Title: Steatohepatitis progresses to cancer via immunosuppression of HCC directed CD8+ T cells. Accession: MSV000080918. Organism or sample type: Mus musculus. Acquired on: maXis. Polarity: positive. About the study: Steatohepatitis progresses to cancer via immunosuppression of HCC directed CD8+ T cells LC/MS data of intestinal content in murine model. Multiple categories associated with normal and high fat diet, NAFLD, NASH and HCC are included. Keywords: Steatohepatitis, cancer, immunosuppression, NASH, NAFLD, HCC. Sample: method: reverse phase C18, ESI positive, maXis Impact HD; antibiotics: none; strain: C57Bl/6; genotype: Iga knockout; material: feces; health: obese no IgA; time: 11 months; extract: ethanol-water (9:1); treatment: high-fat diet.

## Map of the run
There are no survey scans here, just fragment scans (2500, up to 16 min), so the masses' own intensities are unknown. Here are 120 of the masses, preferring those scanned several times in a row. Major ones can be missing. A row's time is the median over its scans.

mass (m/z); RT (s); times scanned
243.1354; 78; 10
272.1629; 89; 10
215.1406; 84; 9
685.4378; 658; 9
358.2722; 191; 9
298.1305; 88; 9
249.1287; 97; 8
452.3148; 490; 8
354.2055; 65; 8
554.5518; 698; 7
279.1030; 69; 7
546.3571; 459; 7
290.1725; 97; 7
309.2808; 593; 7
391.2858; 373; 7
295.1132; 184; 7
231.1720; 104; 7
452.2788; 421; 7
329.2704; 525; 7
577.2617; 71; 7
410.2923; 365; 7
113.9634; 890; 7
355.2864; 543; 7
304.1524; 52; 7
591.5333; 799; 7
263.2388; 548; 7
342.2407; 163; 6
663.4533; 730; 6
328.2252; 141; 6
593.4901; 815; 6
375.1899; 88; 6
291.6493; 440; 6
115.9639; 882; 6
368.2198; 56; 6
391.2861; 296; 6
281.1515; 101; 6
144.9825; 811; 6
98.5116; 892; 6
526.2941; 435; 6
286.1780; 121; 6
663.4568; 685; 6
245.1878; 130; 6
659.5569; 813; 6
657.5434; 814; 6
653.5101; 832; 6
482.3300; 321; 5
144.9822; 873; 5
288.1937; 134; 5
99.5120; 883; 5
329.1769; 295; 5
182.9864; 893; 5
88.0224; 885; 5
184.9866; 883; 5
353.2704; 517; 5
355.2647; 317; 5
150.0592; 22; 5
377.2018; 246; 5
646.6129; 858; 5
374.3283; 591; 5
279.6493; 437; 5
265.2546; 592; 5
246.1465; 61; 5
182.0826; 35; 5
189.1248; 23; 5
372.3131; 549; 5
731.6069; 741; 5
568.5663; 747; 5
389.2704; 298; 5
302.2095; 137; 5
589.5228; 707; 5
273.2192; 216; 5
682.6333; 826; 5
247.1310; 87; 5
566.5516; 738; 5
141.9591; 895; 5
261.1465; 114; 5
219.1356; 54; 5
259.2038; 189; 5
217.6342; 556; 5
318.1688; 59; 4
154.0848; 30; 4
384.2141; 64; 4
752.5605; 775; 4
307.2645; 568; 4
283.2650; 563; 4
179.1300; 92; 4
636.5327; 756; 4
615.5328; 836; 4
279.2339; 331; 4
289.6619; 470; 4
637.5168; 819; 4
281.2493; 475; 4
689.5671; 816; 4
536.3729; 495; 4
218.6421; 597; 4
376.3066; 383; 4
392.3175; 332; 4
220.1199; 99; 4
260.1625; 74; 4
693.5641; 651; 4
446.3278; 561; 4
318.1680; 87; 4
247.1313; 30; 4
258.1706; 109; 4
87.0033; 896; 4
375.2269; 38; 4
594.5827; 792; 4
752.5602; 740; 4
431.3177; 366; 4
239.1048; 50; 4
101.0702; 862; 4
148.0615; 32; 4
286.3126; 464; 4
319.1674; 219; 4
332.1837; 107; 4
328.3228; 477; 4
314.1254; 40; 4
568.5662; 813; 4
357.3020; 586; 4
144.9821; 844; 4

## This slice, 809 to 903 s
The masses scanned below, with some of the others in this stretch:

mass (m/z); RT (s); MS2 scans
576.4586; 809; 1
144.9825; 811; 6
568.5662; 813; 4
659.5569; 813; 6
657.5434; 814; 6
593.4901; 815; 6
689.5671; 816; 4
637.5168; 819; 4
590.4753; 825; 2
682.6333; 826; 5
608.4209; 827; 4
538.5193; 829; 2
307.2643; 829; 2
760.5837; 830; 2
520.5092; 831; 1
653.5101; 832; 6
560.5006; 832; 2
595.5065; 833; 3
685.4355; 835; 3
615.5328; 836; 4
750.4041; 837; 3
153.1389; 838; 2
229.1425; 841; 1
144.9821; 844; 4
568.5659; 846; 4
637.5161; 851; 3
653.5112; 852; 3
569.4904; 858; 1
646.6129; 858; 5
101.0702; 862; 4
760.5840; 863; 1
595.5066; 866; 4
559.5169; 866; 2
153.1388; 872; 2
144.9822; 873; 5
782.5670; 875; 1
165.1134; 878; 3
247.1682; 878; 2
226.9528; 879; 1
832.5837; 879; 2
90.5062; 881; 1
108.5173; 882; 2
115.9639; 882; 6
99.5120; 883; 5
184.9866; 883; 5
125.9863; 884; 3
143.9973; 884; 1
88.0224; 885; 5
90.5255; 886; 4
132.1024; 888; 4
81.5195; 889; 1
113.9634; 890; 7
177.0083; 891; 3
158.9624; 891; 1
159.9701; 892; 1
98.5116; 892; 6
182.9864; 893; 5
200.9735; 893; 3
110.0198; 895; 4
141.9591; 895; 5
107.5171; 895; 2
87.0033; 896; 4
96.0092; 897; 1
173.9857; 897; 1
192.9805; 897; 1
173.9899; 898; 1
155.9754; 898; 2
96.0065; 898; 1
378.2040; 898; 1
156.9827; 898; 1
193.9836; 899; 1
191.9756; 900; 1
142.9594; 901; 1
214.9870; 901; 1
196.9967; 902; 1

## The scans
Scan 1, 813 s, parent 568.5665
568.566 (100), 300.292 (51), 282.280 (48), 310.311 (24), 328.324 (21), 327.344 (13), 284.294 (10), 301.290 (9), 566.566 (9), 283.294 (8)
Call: Best ion formula, uncertain: C36H74NO3+. A better scan would help confirm this. Estimated probability 0.83.
Peak assignments: 568.566: C36H74NO3+ precursor; 328.324: C20H42NO2+; 310.311: C20H40NO+; 301.290: C22H37+; 300.292: C18H38NO2+; 284.294: C18H38NO+; 282.280: C18H36NO+

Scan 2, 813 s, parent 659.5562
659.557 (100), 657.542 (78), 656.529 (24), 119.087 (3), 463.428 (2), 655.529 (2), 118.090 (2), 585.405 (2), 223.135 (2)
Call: Likely inorganic or metal-containing ion. A better scan would help confirm this. Estimated probability 0.77.

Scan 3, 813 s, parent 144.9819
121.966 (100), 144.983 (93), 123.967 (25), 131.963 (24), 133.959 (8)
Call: Likely inorganic or metal-containing ion. Estimated probability 0.80.

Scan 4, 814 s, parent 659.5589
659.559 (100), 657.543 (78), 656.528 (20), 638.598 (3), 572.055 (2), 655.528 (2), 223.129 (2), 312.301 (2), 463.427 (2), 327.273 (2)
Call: Best ion formula, uncertain: C42H75O5+. A better scan would help confirm this.

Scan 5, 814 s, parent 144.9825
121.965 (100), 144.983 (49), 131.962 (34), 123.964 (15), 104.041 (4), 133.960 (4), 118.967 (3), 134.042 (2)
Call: Likely inorganic or metal-containing ion. Estimated probability 0.80.

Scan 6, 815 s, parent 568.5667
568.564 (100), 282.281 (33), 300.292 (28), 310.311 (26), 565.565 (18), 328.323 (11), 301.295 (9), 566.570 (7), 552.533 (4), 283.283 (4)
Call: Best ion formula, uncertain: C36H74NO3+. A better scan would help confirm this. Estimated probability 0.83.
Peak assignments: 568.564: C36H74NO3+ precursor; 552.533: C35H70NO3+ loss of CH4; 328.323: C20H42NO2+; 310.311: C20H40NO+; 300.292: C18H38NO2+; 282.281: C18H36NO+

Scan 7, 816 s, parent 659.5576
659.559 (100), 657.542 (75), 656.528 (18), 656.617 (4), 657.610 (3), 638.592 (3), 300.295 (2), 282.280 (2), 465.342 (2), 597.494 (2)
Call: Likely inorganic or metal-containing ion. Estimated probability 0.80.

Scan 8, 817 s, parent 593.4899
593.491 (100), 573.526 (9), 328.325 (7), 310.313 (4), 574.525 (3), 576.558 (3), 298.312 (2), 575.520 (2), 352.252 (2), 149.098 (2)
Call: Not annotated.

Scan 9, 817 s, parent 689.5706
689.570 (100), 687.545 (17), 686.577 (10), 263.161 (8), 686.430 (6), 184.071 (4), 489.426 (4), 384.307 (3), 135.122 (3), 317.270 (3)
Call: Not annotated.

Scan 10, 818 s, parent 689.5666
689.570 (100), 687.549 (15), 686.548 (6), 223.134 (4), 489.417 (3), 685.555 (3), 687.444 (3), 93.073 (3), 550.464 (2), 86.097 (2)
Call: Small ions: 86.097 C5H12N+. Often a marker: 86.097 (leucine or isoleucine immonium); isomers are possible.

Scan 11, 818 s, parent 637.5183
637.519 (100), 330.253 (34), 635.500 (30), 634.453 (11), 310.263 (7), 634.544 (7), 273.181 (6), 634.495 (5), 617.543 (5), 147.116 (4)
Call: Best ion formula, uncertain: C40H70NaO4+. This ion alone may not settle the call.

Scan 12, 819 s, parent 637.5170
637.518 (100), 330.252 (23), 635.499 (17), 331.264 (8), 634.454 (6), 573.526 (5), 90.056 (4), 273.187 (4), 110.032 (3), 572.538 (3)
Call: Best ion formula, uncertain: C40H70NaO4+. This ion alone may not settle the call.

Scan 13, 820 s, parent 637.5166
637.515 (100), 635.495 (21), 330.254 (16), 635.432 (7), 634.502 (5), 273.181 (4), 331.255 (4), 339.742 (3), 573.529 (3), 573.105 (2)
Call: Best ion formula, uncertain: C40H70NaO4+. This ion alone may not settle the call.

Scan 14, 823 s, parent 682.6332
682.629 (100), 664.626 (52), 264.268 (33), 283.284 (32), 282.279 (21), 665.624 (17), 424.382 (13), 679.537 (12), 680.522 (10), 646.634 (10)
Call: Best ion formula, uncertain: C42H84NO5+. Estimated probability 0.56.
Peak assignments: 682.629: C42H84NO5+ precursor; 664.626: C42H82NO4+ loss of H2O; 424.382: C26H50NO3+; 282.279: C18H36NO+; 264.268: C18H34N+

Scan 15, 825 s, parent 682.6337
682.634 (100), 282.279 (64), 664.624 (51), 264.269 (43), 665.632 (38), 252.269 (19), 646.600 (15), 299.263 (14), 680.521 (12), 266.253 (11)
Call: A weak lead: Cer 42:1;O4, C42H83NO5, [M+H]+. Estimated probability 0.64.
Peak assignments: 682.634: C42H84NO5+ precursor; 664.624: C42H82NO4+ loss of H2O; 282.279: C18H36NO+; 264.269: C18H34N+; 252.269: C17H34N+

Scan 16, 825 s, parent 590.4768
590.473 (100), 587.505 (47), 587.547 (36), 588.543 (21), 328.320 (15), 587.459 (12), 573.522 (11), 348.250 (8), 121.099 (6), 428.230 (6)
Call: Best ion formula, uncertain: C34H65NNaO5+. A better scan would help confirm this. Much of the strong signal is not assigned to this ion.

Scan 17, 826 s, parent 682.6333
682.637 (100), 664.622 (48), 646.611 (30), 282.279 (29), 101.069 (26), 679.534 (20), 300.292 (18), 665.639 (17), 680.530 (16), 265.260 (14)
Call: Likely formula C42H83NO5 ([M+H]+, ion C42H84NO5+).

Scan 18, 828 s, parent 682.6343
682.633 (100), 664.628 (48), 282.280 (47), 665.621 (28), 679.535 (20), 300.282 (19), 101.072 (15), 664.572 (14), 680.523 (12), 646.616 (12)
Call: Probably Cer 42:1;O4, C42H83NO5, as [M+H]+.

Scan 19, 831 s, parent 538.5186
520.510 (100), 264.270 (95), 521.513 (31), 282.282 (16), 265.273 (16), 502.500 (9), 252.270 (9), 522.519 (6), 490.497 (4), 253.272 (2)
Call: Fragments are those of a ceramide. Mass fits Cer 18:1;O2/16:0, C34H67NO3, as [M+H]+. Double-bond positions are not determined.
Peak assignments: 520.510: C34H66NO2+ loss of H2O; 502.500: C34H64NO+ loss of 2 H2O; 282.282: C18H36NO+; 264.270: C18H34N+; 252.270: C17H34N+

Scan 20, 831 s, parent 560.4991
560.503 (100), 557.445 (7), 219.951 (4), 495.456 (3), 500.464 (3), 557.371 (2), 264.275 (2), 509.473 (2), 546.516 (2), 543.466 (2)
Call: Elutes with scan 19, and the two masses fit one molecule, C34H67NO3, as [M+H]+ there and [M+Na]+ here. So this ion is probably C34H67NNaO3+.

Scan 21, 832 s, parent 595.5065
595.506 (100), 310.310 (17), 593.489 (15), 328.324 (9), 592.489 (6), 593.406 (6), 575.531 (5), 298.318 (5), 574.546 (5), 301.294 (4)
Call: Unknown.

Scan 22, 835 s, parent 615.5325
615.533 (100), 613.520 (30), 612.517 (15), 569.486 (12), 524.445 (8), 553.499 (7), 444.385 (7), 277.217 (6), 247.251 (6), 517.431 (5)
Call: Best ion formula, uncertain: C40H71O4+. A better scan would help confirm this.

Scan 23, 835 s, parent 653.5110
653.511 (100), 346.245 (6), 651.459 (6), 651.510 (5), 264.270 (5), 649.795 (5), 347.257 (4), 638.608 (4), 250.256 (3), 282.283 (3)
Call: Best ion formula, uncertain: C40H70NaO5+. This ion alone may not settle the call.

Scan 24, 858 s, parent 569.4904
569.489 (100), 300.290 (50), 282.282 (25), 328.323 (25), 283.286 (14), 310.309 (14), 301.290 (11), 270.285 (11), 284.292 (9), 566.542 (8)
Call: Unassigned.

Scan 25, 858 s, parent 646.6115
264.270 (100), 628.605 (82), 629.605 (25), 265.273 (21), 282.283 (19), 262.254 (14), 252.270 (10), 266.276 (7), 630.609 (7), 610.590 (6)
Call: Likely formula C42H79NO3 ([M+H]+, ion C42H80NO3+). Estimated probability 0.93. Likely class: Sphingolipids.
Peak assignments: 628.605: C42H78NO2+ loss of H2O; 610.590: C42H76NO+ loss of 2 H2O; 264.270: C18H34N+; 262.254: C18H32N+; 252.270: C17H34N+

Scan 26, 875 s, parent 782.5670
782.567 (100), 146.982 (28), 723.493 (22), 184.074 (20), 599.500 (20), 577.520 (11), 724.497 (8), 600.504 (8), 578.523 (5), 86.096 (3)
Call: Lipid PC 34:1 (C42H82NO8P, [M+Na]+); chains and positions are not fixed. Estimated probability 0.93.
Peak assignments: 782.567: C42H82NNaO8P+ precursor; 723.493: C39H73NaO8P+ loss of C3H9N; 146.982: C2H5NaO4P+; 86.096: C5H12N+

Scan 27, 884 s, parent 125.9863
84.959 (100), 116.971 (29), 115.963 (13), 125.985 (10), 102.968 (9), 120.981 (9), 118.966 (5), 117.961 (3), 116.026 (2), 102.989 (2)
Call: Likely inorganic or metal-containing ion. Estimated probability 0.80.

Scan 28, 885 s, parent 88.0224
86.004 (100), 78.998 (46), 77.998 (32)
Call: The ion is C3H6NS+. A better scan would help confirm this.

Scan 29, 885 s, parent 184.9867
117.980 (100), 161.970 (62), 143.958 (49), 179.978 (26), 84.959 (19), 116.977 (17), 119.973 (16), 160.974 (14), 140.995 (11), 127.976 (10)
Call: Likely inorganic or metal-containing ion. Estimated probability 0.80.

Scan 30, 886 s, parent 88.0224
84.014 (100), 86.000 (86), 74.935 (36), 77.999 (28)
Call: Best ion formula, uncertain: C3H6NS+. A better scan would help confirm this.

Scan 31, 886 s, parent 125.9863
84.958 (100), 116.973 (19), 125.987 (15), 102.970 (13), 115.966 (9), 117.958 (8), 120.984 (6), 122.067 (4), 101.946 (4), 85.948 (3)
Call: Likely inorganic or metal-containing ion. Estimated probability 0.80.

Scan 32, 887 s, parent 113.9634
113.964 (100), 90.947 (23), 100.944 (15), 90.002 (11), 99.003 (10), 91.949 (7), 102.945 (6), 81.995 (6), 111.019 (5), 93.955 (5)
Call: Reads as iron adduct ion (FeC2H4NO+). Estimated probability 0.97.

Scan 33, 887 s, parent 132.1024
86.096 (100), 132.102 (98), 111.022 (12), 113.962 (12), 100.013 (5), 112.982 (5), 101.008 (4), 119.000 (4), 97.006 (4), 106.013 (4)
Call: [M+H]+ of C6H13NO2; a weak lead is Leucine, CC(C)CC(N)C(=O)O or something close to it. Estimated probability 0.50. Likely class: Carboxylic acids and derivatives. A better scan would help confirm this.
Peak assignments: 132.102: C6H14NO2+ precursor; 86.096: C5H12N+ loss of CH2O2

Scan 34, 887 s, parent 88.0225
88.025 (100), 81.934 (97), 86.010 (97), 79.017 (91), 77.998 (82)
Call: The ion is C3H6NS+. A better scan would help confirm this.

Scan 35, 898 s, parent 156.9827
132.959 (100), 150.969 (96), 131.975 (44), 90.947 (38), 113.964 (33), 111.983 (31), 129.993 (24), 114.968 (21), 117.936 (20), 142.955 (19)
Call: Likely inorganic or metal-containing ion. Estimated probability 0.80.

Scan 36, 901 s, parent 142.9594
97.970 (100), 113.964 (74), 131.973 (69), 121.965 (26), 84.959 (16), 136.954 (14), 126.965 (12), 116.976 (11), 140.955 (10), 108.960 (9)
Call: Likely inorganic or metal-containing ion. Estimated probability 0.80.

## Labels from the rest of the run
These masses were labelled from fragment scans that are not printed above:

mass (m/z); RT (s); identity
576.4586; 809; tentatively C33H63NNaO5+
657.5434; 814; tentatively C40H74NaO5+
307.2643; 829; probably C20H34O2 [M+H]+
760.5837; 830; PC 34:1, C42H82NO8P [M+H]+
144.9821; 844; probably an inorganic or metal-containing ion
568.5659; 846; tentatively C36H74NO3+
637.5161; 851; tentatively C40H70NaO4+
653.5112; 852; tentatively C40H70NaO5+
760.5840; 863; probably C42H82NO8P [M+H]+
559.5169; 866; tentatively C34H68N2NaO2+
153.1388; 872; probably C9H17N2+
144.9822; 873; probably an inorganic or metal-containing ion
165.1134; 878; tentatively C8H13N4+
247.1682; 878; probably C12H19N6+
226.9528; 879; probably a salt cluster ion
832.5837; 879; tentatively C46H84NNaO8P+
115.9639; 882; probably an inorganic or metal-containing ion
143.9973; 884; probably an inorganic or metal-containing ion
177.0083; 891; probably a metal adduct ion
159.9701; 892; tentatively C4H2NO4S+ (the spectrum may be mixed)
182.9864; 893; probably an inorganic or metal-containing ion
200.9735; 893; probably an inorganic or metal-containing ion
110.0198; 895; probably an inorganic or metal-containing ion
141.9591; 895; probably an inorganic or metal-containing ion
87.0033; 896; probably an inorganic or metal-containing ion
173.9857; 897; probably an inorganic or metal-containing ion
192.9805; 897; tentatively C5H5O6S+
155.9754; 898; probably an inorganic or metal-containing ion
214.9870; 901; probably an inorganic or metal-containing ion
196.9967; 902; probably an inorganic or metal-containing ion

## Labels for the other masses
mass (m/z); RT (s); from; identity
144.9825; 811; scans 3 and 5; probably an inorganic or metal-containing ion
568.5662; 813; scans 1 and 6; tentatively C36H74NO3+
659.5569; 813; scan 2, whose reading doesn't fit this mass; unassigned
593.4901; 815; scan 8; unassigned
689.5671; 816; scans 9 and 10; unassigned
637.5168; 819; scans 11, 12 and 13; tentatively C40H70NaO4+
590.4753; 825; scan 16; tentatively C34H65NNaO5+ (the spectrum may be mixed)
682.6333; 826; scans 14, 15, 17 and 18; likely Cer 42:1;O4, C42H83NO5 [M+H]+
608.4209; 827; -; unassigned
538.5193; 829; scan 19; Cer 18:1;O2/16:0, C34H67NO3 [M+H]+
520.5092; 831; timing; probably [M+H-H2O]+ of the molecule that gives 538.5193 (Cer 18:1;O2/16:0)
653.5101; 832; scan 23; tentatively C40H70NaO5+
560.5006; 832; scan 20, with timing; probably [M+Na]+ of the molecule that gives 538.5193 (Cer 18:1;O2/16:0)
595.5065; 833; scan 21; unassigned
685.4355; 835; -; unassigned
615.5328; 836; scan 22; tentatively C40H71O4+
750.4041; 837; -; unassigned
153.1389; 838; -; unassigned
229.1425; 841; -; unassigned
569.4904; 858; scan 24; unassigned
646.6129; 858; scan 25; probably C42H79NO3 [M+H]+
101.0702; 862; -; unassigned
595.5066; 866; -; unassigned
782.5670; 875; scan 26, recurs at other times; PC 34:1, C42H82NO8P [M+Na]+ (perhaps background, or a peak's tail)
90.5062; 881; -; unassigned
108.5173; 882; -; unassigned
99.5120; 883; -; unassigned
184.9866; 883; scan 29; probably an inorganic or metal-containing ion
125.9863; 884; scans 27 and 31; probably an inorganic or metal-containing ion
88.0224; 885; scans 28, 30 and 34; probably C3H6NS+
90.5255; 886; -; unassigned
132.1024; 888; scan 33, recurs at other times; tentatively Leucine or an isomer, C6H13NO2 [M+H]+ (perhaps background, or a peak's tail)
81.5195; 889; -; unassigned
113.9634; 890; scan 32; probably an iron adduct ion
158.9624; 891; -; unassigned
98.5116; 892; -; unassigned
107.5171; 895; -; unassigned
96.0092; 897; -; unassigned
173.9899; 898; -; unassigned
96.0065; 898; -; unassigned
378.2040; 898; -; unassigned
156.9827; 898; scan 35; probably an inorganic or metal-containing ion
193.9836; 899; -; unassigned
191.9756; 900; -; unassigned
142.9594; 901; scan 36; probably an inorganic or metal-containing ion

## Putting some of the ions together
- At 829 s, 3 masses probably come from one molecule, Cer 18:1;O2/16:0 (C34H67NO3): 538.5193 [M+H]+, 560.5006 [M+Na]+ and 520.5092 [M+H-H2O]+.